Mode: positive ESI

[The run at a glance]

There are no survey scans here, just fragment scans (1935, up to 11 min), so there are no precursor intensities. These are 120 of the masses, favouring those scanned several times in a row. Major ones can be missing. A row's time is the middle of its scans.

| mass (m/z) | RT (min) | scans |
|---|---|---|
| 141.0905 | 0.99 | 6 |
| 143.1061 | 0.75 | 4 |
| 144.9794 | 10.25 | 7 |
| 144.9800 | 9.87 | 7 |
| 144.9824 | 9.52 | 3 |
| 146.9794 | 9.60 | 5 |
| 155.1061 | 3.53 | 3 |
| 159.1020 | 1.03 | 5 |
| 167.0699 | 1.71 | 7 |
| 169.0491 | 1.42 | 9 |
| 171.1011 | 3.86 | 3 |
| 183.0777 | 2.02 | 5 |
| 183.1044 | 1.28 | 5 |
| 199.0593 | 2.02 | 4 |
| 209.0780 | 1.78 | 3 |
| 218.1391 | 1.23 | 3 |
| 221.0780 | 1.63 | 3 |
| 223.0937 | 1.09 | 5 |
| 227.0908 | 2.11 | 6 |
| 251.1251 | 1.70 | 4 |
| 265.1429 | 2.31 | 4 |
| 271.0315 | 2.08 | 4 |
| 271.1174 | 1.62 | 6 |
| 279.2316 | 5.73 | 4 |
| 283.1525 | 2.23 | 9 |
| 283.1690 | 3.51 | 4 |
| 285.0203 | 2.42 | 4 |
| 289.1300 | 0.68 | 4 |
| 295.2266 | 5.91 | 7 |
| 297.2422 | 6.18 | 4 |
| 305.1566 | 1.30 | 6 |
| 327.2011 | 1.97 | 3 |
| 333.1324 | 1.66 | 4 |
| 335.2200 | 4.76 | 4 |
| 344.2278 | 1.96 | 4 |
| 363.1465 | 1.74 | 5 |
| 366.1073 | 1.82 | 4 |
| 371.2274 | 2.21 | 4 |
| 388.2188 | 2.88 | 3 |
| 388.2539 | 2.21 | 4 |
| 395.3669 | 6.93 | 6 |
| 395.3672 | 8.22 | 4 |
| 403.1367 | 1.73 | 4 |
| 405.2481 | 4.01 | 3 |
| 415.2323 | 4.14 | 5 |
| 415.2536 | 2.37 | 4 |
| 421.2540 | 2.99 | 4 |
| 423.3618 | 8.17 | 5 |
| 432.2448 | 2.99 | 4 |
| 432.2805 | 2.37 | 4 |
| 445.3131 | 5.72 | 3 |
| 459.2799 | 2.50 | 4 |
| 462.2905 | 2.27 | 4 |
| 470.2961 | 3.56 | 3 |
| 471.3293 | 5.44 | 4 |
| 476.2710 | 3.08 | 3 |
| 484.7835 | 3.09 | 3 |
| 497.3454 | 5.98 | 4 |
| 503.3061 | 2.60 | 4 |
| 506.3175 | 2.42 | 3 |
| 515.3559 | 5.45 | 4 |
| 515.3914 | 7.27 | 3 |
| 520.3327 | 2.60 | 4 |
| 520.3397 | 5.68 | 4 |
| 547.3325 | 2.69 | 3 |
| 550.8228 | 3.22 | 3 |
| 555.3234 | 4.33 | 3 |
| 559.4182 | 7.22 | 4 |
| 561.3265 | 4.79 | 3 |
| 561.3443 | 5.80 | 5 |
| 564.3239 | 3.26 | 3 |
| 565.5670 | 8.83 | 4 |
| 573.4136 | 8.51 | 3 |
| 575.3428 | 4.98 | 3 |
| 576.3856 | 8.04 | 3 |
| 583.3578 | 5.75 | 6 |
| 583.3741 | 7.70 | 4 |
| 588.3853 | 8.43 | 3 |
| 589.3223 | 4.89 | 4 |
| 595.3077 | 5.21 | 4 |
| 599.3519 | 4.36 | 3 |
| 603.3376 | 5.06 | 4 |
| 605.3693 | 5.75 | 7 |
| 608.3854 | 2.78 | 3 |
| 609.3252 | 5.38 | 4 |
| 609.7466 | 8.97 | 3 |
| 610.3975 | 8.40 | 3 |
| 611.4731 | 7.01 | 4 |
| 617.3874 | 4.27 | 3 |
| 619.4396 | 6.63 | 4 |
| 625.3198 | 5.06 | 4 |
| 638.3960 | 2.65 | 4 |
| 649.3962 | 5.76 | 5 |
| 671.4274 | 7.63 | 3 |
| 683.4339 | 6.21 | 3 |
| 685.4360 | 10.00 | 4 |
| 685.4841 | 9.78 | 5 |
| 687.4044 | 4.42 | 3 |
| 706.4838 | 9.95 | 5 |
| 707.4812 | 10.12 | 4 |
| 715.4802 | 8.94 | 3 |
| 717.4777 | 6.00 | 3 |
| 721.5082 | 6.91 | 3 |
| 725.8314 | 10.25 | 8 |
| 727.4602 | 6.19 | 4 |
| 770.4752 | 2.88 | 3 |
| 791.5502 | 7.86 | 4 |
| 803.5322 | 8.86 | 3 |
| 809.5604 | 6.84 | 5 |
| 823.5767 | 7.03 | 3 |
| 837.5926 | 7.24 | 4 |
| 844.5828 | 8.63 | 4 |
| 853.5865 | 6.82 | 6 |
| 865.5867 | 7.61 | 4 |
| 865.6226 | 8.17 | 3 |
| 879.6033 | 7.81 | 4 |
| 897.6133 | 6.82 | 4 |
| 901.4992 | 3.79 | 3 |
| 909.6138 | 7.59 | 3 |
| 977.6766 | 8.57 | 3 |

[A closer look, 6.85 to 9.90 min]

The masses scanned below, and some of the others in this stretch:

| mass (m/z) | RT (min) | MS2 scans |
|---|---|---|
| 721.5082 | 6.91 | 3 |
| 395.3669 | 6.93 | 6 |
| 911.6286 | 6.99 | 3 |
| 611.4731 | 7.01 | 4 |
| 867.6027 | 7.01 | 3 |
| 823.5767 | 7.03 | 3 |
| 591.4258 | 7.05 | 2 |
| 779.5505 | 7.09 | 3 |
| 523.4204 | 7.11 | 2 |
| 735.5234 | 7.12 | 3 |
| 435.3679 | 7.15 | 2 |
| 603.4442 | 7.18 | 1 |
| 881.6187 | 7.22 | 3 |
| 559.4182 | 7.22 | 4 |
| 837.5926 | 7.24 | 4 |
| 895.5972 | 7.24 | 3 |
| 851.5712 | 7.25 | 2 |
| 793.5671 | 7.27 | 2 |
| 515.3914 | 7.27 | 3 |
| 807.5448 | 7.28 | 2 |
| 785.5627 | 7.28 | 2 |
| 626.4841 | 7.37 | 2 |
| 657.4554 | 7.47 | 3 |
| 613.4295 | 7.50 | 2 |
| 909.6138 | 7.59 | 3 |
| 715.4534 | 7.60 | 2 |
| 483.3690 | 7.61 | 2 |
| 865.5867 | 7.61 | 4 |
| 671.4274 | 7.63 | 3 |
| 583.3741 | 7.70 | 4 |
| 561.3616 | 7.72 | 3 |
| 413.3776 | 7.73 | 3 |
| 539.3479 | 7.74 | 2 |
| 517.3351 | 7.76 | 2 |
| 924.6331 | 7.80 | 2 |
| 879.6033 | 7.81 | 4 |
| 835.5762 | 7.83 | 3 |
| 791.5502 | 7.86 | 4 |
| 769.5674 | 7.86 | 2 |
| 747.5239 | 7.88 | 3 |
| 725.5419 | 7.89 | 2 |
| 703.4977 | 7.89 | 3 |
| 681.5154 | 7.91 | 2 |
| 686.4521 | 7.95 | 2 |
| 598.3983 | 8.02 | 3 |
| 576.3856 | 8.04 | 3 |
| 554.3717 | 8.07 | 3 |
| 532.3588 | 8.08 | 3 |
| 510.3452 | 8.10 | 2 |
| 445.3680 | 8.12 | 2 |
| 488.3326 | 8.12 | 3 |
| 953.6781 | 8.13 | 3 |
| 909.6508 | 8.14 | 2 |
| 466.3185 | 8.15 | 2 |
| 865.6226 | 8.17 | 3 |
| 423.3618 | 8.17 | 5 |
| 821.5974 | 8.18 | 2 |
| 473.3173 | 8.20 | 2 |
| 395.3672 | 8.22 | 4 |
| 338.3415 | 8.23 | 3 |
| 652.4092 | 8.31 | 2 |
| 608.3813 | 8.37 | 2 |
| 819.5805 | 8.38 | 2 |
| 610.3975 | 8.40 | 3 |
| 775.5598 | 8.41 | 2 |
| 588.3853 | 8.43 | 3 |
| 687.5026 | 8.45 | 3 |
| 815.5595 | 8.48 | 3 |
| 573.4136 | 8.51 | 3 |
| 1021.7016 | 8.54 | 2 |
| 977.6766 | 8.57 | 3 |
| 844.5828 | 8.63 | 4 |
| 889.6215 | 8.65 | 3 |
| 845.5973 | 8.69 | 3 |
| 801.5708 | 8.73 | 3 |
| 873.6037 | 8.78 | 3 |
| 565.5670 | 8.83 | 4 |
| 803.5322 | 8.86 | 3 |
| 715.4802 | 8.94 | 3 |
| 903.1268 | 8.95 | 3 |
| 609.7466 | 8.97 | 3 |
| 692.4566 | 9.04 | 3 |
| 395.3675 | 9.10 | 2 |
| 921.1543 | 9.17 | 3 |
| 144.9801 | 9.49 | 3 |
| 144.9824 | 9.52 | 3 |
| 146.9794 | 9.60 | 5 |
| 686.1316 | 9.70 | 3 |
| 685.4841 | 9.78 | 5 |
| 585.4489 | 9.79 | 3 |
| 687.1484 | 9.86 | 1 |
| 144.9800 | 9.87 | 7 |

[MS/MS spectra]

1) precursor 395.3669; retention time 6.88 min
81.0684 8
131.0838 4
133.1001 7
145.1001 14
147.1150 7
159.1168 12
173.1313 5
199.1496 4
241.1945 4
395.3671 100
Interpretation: Ion formula probably C29H47+. Confidence 0.88. Likely class: Steroids and steroid derivatives.
Fragment ions:
  395.3671 C29H47+ (precursor)
  241.1945 C18H25+
  173.1313 C13H17+
  159.1168 C12H15+
  145.1001 C11H13+
  133.1001 C10H13+
Structure candidates, most likely first:
  Ikshusterol, CCC(CCC(C)C1CCC2C3C(O)C=C4CC(O)CCC4(C)C3CCC12C)C(C)C as [M+H-2H2O]+: 19%
  Stigmast-4-ene-3,6-diol, CCC(CCC(C)C1CCC2C3CC(O)C4=CC(O)CCC4(C)C3CCC12C)C(C)C as [M+H-2H2O]+: 4%
  CCC(CCC(C)C1CCC2C3C=CC4=CC=CCC4(C)C3CCC12C)C(C)C as [M+H]+: 4%
  none of these: 73%

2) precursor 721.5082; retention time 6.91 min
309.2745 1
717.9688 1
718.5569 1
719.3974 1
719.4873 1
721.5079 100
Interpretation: Ion formula probably C36H74NaO12+. Another ion of the same compound would help confirm this.

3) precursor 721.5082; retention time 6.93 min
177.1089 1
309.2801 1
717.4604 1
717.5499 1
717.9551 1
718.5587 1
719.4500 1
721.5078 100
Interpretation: Ion formula probably C36H74NaO12+. Another ion of the same compound would help confirm this.

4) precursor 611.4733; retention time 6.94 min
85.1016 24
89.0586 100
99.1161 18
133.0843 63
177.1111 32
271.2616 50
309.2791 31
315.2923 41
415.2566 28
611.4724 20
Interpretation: Ion formula probably C32H67O10+. This scan alone may not settle the call.

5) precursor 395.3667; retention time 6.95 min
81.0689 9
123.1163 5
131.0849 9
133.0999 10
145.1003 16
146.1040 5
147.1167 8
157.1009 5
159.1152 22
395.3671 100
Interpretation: Ion formula probably C29H47+. Confidence 0.88.
Fragment ions:
  395.3671 C29H47+ (precursor)
  159.1152 C12H15+
  157.1009 C12H13+
  147.1167 C11H15+
  145.1003 C11H13+
  133.0999 C10H13+
  131.0849 C10H11+
  123.1163 C9H15+
  81.0689 C6H9+
Structure candidates, most likely first:
  Ikshusterol, CCC(CCC(C)C1CCC2C3C(O)C=C4CC(O)CCC4(C)C3CCC12C)C(C)C as [M+H-2H2O]+: 19%
  Stigmast-4-ene-3,6-diol, CCC(CCC(C)C1CCC2C3CC(O)C4=CC(O)CCC4(C)C3CCC12C)C(C)C as [M+H-2H2O]+: 4%
  CCC(CCC(C)C1CCC2C3C=CC4=CC=CCC4(C)C3CCC12C)C(C)C as [M+H]+: 4%
  none of these: 73%

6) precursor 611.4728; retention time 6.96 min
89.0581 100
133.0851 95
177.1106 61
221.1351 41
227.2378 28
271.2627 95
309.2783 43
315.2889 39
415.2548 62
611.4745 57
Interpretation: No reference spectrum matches. No formula scored well.

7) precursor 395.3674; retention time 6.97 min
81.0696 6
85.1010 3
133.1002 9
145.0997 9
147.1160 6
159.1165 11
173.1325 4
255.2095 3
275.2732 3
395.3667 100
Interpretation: Ion formula probably C29H47+. Confidence 0.88. Likely class: Steroids and steroid derivatives.
Fragment ions:
  395.3667 C29H47+ (precursor)
  275.2732 C20H35+
  255.2095 C19H27+
  173.1325 C13H17+
  159.1165 C12H15+
  147.1160 C11H15+
  145.0997 C11H13+
  133.1002 C10H13+
  85.1010 C6H13+
  81.0696 C6H9+
Structure candidates, most likely first:
  Ikshusterol, CCC(CCC(C)C1CCC2C3C(O)C=C4CC(O)CCC4(C)C3CCC12C)C(C)C as [M+H-2H2O]+: 19%
  Stigmast-4-ene-3,6-diol, CCC(CCC(C)C1CCC2C3CC(O)C4=CC(O)CCC4(C)C3CCC12C)C(C)C as [M+H-2H2O]+: 4%
  CCC(CCC(C)C1CCC2C3C=CC4=CC=CCC4(C)C3CCC12C)C(C)C as [M+H]+: 4%
  none of these: 73%

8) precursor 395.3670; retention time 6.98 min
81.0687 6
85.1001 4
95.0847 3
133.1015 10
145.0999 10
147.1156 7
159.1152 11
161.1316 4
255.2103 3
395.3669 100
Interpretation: The ion is C29H47+. This scan alone may not settle the call. Confidence 0.93.
Fragment ions:
  395.3669 C29H47+ (precursor)
  255.2103 C19H27+
  161.1316 C12H17+
  159.1152 C12H15+
  147.1156 C11H15+
  145.0999 C11H13+
  133.1015 C10H13+
  95.0847 C7H11+
  85.1001 C6H13+
  81.0687 C6H9+

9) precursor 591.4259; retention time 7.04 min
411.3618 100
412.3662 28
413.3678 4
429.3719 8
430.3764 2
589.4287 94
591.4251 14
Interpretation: Ion C35H59O7+, likely [M+H]+ of C35H58O7; structure open.

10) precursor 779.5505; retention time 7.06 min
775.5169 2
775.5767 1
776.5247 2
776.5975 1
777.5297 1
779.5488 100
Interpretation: Ion formula probably C39H80NaO13+. Another ion of the same compound would help confirm this.

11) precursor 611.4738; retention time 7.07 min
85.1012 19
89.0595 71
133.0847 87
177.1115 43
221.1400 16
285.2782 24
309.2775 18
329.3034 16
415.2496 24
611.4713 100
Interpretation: [M+H]+ of C32H66O10; probably CCCCCCCCCCCCCCOCCOCCOCCOCCOCCOCCOCCOCCOCCO or a near isomer. Confidence 0.70.
Fragment ions:
  611.4713 C32H67O10+ (precursor)
  329.3034 C20H41O3+
  309.2775 C20H37O2+
  285.2782 C18H37O2+
  177.1115 C8H17O4+
  133.0847 C6H13O3+
  89.0595 C4H9O2+
  85.1012 C6H13+

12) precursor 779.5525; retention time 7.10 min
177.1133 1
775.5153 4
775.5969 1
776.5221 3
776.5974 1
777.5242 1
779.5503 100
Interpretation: Ion formula probably C39H80NaO13+. Another ion of the same compound would help confirm this.

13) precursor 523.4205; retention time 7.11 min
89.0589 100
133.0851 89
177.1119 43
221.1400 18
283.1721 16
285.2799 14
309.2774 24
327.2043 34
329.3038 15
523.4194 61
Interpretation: Ion formula probably C28H59O8+. This scan alone may not settle the call. Confidence 0.88.
Fragment ions:
  523.4194 C28H59O8+ (precursor)
  329.3038 C20H41O3+
Structure candidates for C28H58O8 [M+H]+, most likely first:
  CCCCCCCCCCCCCCOCCOCCOCCOCCOCCOCCOCCO: 31%
  CC(C)(C)OCCCCCCCCCCCCOCCOCCOCCOCCOCCOCCO: 3%
  none of these: 66%

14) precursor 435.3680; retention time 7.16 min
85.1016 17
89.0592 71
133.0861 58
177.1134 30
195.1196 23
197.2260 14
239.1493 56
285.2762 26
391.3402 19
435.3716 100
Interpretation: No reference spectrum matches. No formula scored well. Fragments with one fitting formula: 89.0592 C4H9O2+. Commonly read as 89.0592 (polyethylene glycol unit), though other structures fit.

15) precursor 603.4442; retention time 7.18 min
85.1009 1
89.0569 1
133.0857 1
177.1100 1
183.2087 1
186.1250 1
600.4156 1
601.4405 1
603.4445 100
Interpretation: Ion formula probably C31H64NaO9+. Another ion of the same compound would help confirm this.

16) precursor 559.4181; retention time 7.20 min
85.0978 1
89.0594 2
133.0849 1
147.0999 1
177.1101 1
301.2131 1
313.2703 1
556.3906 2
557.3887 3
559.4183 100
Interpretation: Ion formula probably C29H60NaO8+. This scan alone may not settle the call.

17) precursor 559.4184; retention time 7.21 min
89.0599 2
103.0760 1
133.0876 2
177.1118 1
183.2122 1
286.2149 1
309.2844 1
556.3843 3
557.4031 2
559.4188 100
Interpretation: Ion formula probably C29H60NaO8+. This scan alone may not settle the call.

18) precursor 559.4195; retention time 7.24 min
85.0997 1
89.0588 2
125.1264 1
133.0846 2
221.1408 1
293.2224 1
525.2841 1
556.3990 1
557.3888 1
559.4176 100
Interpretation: Ion formula probably C29H60NaO8+. This scan alone may not settle the call.

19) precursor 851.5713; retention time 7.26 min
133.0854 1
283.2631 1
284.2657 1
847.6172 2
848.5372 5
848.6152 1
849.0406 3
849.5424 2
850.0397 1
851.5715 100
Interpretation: Ion formula probably C42H84NaO15+. Another ion of the same compound would help confirm this.

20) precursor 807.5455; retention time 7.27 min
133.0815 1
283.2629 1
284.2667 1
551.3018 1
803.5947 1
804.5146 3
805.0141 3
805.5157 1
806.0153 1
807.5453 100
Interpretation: Ion formula probably C40H80NaO14+. Another ion of the same compound would help confirm this.

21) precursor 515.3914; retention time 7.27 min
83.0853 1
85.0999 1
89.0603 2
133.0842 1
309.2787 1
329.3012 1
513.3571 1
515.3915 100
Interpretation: Tentatively CCCCCCCCCCCCCCCOCCOCCOCCOCCOCCOCCO or a related isomer (C27H56O7, [M+Na]+). This scan alone may not settle the call. Confidence 0.50.
Fragment ions:
  515.3915 C27H56NaO7+ (precursor)
  85.0999 C6H13+
  83.0853 C6H11+

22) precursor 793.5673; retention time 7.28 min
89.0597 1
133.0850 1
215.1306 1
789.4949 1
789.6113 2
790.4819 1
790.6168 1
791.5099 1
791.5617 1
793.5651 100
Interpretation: Ion formula probably C44H83NaO8P+. Another ion of the same compound would help confirm this.

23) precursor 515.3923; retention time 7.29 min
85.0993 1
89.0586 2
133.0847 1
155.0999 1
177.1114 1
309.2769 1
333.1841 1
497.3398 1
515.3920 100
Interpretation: Tentatively CCCCCCCCCCCCCCCOCCOCCOCCOCCOCCOCCO or a related isomer (C27H56O7, [M+Na]+). This scan alone may not settle the call. Confidence 0.50.

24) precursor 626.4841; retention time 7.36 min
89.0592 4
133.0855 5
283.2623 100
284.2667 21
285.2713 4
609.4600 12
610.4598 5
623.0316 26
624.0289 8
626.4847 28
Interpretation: [M+NH4]+ of C32H64O10; probably CCCCCCCCCCCCCCCC(=O)OCCOCCOCCOCCOCCOCCOCCOCCO or a near isomer. Confidence 0.70.
Fragment ions:
  626.4847 C32H68NO10+ (precursor)
  283.2623 C18H35O2+
  133.0855 C6H13O3+
  89.0592 C4H9O2+

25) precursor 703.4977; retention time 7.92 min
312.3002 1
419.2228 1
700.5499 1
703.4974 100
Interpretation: Ion C36H72NaO11+, likely [M+Na]+ of C36H72O11; structure open. Confidence 0.91. Likely class: Fatty Acyls. This scan alone may not settle the call.
Fragment ions:
  703.4974 C36H72NaO11+ (precursor)
  419.2228 C18H36NaO9+
Structure candidates for C36H72O11 [M+Na]+, most likely first:
  CCCCCCCCCCCCCCCCCC(=O)OCCOCCOCCOCCOCCOCCOCCOCCOCCO: 43%
  none of these: 57%

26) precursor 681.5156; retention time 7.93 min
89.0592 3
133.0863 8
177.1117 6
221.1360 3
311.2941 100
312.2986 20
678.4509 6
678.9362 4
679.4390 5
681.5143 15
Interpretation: Appears at about the same time as scan 25, and together they fit one molecule, C36H72O11, as [M+Na]+ there and [M+H]+ here. So this ion is probably C36H73O11+.
Fragment ions:
  681.5143 C36H73O11+ (precursor)
  311.2941 C20H39O2+
  177.1117 C8H17O4+
Structure candidates for C36H72O11 [M+H]+, most likely first:
  CCCCCCCCCCCCCCCCCC(=O)OCCOCCOCCOCCOCCOCCOCCOCCOCCO: 28%
  none of these: 72%

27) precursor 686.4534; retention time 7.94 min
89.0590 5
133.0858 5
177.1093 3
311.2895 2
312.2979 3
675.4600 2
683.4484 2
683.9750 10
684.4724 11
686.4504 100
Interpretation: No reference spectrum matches. No formula scored well. Fragments with one fitting formula: 133.0858 C6H13O3+, 89.0590 C4H9O2+. Commonly read as 133.0858 (polyethylene glycol unit), 89.0590 (polyethylene glycol unit), though other structures fit.

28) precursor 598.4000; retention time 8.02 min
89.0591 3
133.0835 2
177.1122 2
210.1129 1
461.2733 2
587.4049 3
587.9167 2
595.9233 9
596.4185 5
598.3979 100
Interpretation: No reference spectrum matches. No formula scored well. Fragments with one fitting formula: 89.0591 C4H9O2+. Commonly read as 89.0591 (polyethylene glycol unit), though other structures fit.

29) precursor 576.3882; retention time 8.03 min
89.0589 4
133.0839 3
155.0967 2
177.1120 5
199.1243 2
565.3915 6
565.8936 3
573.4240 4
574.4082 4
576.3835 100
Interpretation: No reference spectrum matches. No formula scored well. Fragments with one fitting formula: 89.0589 C4H9O2+. Commonly read as 89.0589 (polyethylene glycol unit), though other structures fit.

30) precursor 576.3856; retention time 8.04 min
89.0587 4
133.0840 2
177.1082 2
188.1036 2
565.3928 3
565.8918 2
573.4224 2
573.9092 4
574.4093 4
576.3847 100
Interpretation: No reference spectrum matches. No formula scored well. Fragments with one fitting formula: 89.0587 C4H9O2+. Commonly read as 89.0587 (polyethylene glycol unit), though other structures fit.

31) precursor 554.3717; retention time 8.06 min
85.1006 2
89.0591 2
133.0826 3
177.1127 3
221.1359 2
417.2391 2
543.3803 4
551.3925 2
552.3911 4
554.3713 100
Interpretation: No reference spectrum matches. No formula scored well. Fragments with one fitting formula: 89.0591 C4H9O2+, 85.1006 C6H13+. Commonly read as 89.0591 (polyethylene glycol unit), though other structures fit.

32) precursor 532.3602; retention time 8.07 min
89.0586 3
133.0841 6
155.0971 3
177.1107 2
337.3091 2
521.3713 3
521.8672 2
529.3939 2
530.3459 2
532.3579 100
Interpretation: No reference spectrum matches. No formula scored well. Fragments with one fitting formula: 89.0586 C4H9O2+. Commonly read as 89.0586 (polyethylene glycol unit), though other structures fit.

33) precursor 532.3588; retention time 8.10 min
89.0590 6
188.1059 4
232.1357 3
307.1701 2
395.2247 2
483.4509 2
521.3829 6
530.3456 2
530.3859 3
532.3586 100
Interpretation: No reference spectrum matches. No formula scored well. Fragments with one fitting formula: 89.0590 C4H9O2+. Commonly read as 89.0590 (polyethylene glycol unit), though other structures fit.

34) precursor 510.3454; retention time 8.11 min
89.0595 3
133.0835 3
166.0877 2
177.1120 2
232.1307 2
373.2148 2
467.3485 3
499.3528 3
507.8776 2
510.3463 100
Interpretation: Ion formula probably C25H54NO5P2+. This scan alone may not settle the call.

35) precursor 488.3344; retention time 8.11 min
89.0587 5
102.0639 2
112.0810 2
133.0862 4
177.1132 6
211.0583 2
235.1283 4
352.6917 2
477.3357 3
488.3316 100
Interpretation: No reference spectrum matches. No formula scored well. Fragments with one fitting formula: 89.0587 C4H9O2+. Commonly read as 89.0587 (polyethylene glycol unit), though other structures fit.

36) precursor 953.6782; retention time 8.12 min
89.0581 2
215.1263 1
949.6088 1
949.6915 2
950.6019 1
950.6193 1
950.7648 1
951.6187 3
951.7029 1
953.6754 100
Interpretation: Ion formula probably C48H98NaO16+. Another ion of the same compound would help confirm this.

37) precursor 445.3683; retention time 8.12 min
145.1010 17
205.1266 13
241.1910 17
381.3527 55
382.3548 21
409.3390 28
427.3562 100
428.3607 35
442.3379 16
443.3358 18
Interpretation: Ion formula probably C29H49O3+.

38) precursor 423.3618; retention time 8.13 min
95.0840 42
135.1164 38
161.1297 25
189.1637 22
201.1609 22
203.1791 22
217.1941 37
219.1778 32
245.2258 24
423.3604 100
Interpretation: The ion is C30H47O+.

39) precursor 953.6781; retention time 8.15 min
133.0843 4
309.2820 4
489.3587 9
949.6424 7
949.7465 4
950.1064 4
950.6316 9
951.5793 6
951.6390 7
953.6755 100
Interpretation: Ion formula probably C48H98NaO16+. Another ion of the same compound would help confirm this.

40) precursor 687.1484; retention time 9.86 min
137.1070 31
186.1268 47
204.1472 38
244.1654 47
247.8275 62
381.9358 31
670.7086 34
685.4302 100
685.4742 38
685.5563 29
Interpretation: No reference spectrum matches. No formula scored well. Fragments with one fitting formula: 137.1070 C8H13N2+.

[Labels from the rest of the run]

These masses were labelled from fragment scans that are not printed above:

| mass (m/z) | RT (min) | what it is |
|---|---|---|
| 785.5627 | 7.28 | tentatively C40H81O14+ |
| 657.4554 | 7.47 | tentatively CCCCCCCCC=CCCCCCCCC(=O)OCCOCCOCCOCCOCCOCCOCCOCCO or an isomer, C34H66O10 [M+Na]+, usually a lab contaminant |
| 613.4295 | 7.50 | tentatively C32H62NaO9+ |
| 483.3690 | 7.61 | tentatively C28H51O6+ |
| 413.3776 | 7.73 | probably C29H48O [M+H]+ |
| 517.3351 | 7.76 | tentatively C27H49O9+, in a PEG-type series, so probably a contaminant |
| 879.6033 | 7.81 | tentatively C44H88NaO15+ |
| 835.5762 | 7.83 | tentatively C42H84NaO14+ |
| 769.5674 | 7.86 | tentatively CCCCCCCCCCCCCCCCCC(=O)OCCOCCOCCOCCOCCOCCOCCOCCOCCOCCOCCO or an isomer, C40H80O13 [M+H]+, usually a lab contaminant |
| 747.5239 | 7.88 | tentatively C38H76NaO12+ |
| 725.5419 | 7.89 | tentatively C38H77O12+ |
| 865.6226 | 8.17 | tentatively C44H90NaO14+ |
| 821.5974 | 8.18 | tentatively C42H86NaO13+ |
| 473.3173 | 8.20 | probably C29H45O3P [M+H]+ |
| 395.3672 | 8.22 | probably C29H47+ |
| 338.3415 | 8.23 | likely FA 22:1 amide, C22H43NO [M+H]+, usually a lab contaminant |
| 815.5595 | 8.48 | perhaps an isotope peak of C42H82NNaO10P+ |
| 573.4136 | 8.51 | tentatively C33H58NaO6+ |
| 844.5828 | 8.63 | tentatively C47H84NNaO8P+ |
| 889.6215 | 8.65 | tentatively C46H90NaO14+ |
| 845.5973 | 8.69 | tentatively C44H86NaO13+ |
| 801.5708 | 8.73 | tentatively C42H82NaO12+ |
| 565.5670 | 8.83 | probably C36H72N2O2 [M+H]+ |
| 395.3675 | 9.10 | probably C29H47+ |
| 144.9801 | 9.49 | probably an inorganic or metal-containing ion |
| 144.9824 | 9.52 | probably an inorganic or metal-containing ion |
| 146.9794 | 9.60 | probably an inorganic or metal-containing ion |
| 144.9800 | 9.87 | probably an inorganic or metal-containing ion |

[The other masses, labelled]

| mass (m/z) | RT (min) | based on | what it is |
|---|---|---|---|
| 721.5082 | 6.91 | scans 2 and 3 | tentatively C36H74NaO12+ |
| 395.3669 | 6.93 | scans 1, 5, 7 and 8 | tentatively C29H47+ |
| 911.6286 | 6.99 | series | probably a PEG-type polymer or detergent, in a series with steps of C2H4O |
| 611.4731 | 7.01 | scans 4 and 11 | likely CCCCCCCCCCCCCCOCCOCCOCCOCCOCCOCCOCCOCCOCCO or an isomer, C32H66O10 [M+H]+, usually a lab contaminant |
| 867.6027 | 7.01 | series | probably a PEG-type polymer or detergent, in a series with steps of C2H4O |
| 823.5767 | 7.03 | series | probably a PEG-type polymer or detergent, in a series with steps of C2H4O |
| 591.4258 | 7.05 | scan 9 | probably C35H58O7 [M+H]+ |
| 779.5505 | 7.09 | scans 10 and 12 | tentatively C39H80NaO13+, in a PEG-type series, so probably a contaminant |
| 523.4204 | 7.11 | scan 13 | tentatively C28H59O8+, in a PEG-type series, so probably a contaminant |
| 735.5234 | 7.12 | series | probably a PEG-type polymer or detergent, in a series with steps of C2H4O |
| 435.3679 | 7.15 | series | probably a PEG-type polymer or detergent, in a series with steps of C2H4O |
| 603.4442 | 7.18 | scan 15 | tentatively C31H64NaO9+, in a PEG-type series, so probably a contaminant |
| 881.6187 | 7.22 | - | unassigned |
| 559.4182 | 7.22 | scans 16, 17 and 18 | tentatively C29H60NaO8+, in a PEG-type series, so probably a contaminant |
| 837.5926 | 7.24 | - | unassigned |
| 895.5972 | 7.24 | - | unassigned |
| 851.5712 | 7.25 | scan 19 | tentatively C42H84NaO15+ |
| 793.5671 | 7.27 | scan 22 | tentatively C44H83NaO8P+ |
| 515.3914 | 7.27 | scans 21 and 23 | tentatively CCCCCCCCCCCCCCCOCCOCCOCCOCCOCCOCCO or an isomer, C27H56O7 [M+Na]+, usually a lab contaminant |
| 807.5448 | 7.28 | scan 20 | tentatively C40H80NaO14+ |
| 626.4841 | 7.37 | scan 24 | likely CCCCCCCCCCCCCCCC(=O)OCCOCCOCCOCCOCCOCCOCCOCCO or an isomer, C32H64O10 [M+NH4]+, usually a lab contaminant |
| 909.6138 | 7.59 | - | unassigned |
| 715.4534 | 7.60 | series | probably a PEG-type polymer or detergent, in a series with steps of C2H4O |
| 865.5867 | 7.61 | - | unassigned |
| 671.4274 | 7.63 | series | probably a PEG-type polymer or detergent, in a series with steps of C2H4O |
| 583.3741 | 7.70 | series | probably a PEG-type polymer or detergent, in a series with steps of C2H4O |
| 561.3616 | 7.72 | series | probably a PEG-type polymer or detergent, in a series with steps of C2H4O |
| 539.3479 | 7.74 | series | probably a PEG-type polymer or detergent, in a series with steps of C2H4O |
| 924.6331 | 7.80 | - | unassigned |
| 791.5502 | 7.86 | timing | probably [M+Na]+ of the molecule that gives 769.5674 (C40H80O13), usually a lab contaminant |
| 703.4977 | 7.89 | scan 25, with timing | probably [M+Na]+ of the molecule that gives 681.5154 (C36H72O11) |
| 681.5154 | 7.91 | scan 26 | probably C36H72O11 [M+H]+ |
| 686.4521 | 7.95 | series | probably a PEG-type polymer or detergent, in a series with steps of C2H4O |
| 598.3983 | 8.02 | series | probably a PEG-type polymer or detergent, in a series with steps of C2H4O |
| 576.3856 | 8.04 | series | probably a PEG-type polymer or detergent, in a series with steps of C2H4O |
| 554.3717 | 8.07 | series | probably a PEG-type polymer or detergent, in a series with steps of C2H4O |
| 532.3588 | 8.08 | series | probably a PEG-type polymer or detergent, in a series with steps of C2H4O |
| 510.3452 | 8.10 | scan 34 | tentatively C25H54NO5P2+, in a PEG-type series, so probably a contaminant |
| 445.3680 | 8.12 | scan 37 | tentatively C29H49O3+ |
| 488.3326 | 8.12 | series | probably a PEG-type polymer or detergent, in a series with steps of C2H4O |
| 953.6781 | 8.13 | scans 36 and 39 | tentatively C48H98NaO16+ |
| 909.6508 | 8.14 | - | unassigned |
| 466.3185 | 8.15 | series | probably a PEG-type polymer or detergent, in a series with steps of C2H4O |
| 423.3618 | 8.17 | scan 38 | probably C30H47O+ |
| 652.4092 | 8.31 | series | probably a PEG-type polymer or detergent, in a series with steps of C2H4O |
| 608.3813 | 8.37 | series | probably a PEG-type polymer or detergent, in a series with steps of C2H4O |
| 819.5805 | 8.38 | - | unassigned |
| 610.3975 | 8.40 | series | probably a PEG-type polymer or detergent, in a series with steps of C2H4O |
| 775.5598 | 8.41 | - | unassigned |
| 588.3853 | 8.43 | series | probably a PEG-type polymer or detergent, in a series with steps of C2H4O |
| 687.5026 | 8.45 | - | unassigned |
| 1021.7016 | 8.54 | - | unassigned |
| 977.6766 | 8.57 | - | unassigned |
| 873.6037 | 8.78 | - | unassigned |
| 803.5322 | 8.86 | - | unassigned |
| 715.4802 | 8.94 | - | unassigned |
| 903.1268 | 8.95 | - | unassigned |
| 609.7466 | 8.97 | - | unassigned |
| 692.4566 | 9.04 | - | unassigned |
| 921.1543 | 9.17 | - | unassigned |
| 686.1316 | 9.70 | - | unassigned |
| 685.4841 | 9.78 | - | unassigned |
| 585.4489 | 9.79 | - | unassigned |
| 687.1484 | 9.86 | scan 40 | unassigned |

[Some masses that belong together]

- At 7.86 min, 2 masses probably come from one molecule, tentatively CCCCCCCCCCCCCCCCCC(=O)OCCOCCOCCOCCOCCOCCOCCOCCOCCOCCOCCO or an isomer (C40H80O13), usually a lab contaminant: 769.5674 [M+H]+ and 791.5502 [M+Na]+.
- At 7.91 min, 2 masses probably come from one molecule, C36H72O11: 681.5154 [M+H]+ and 703.4977 [M+Na]+.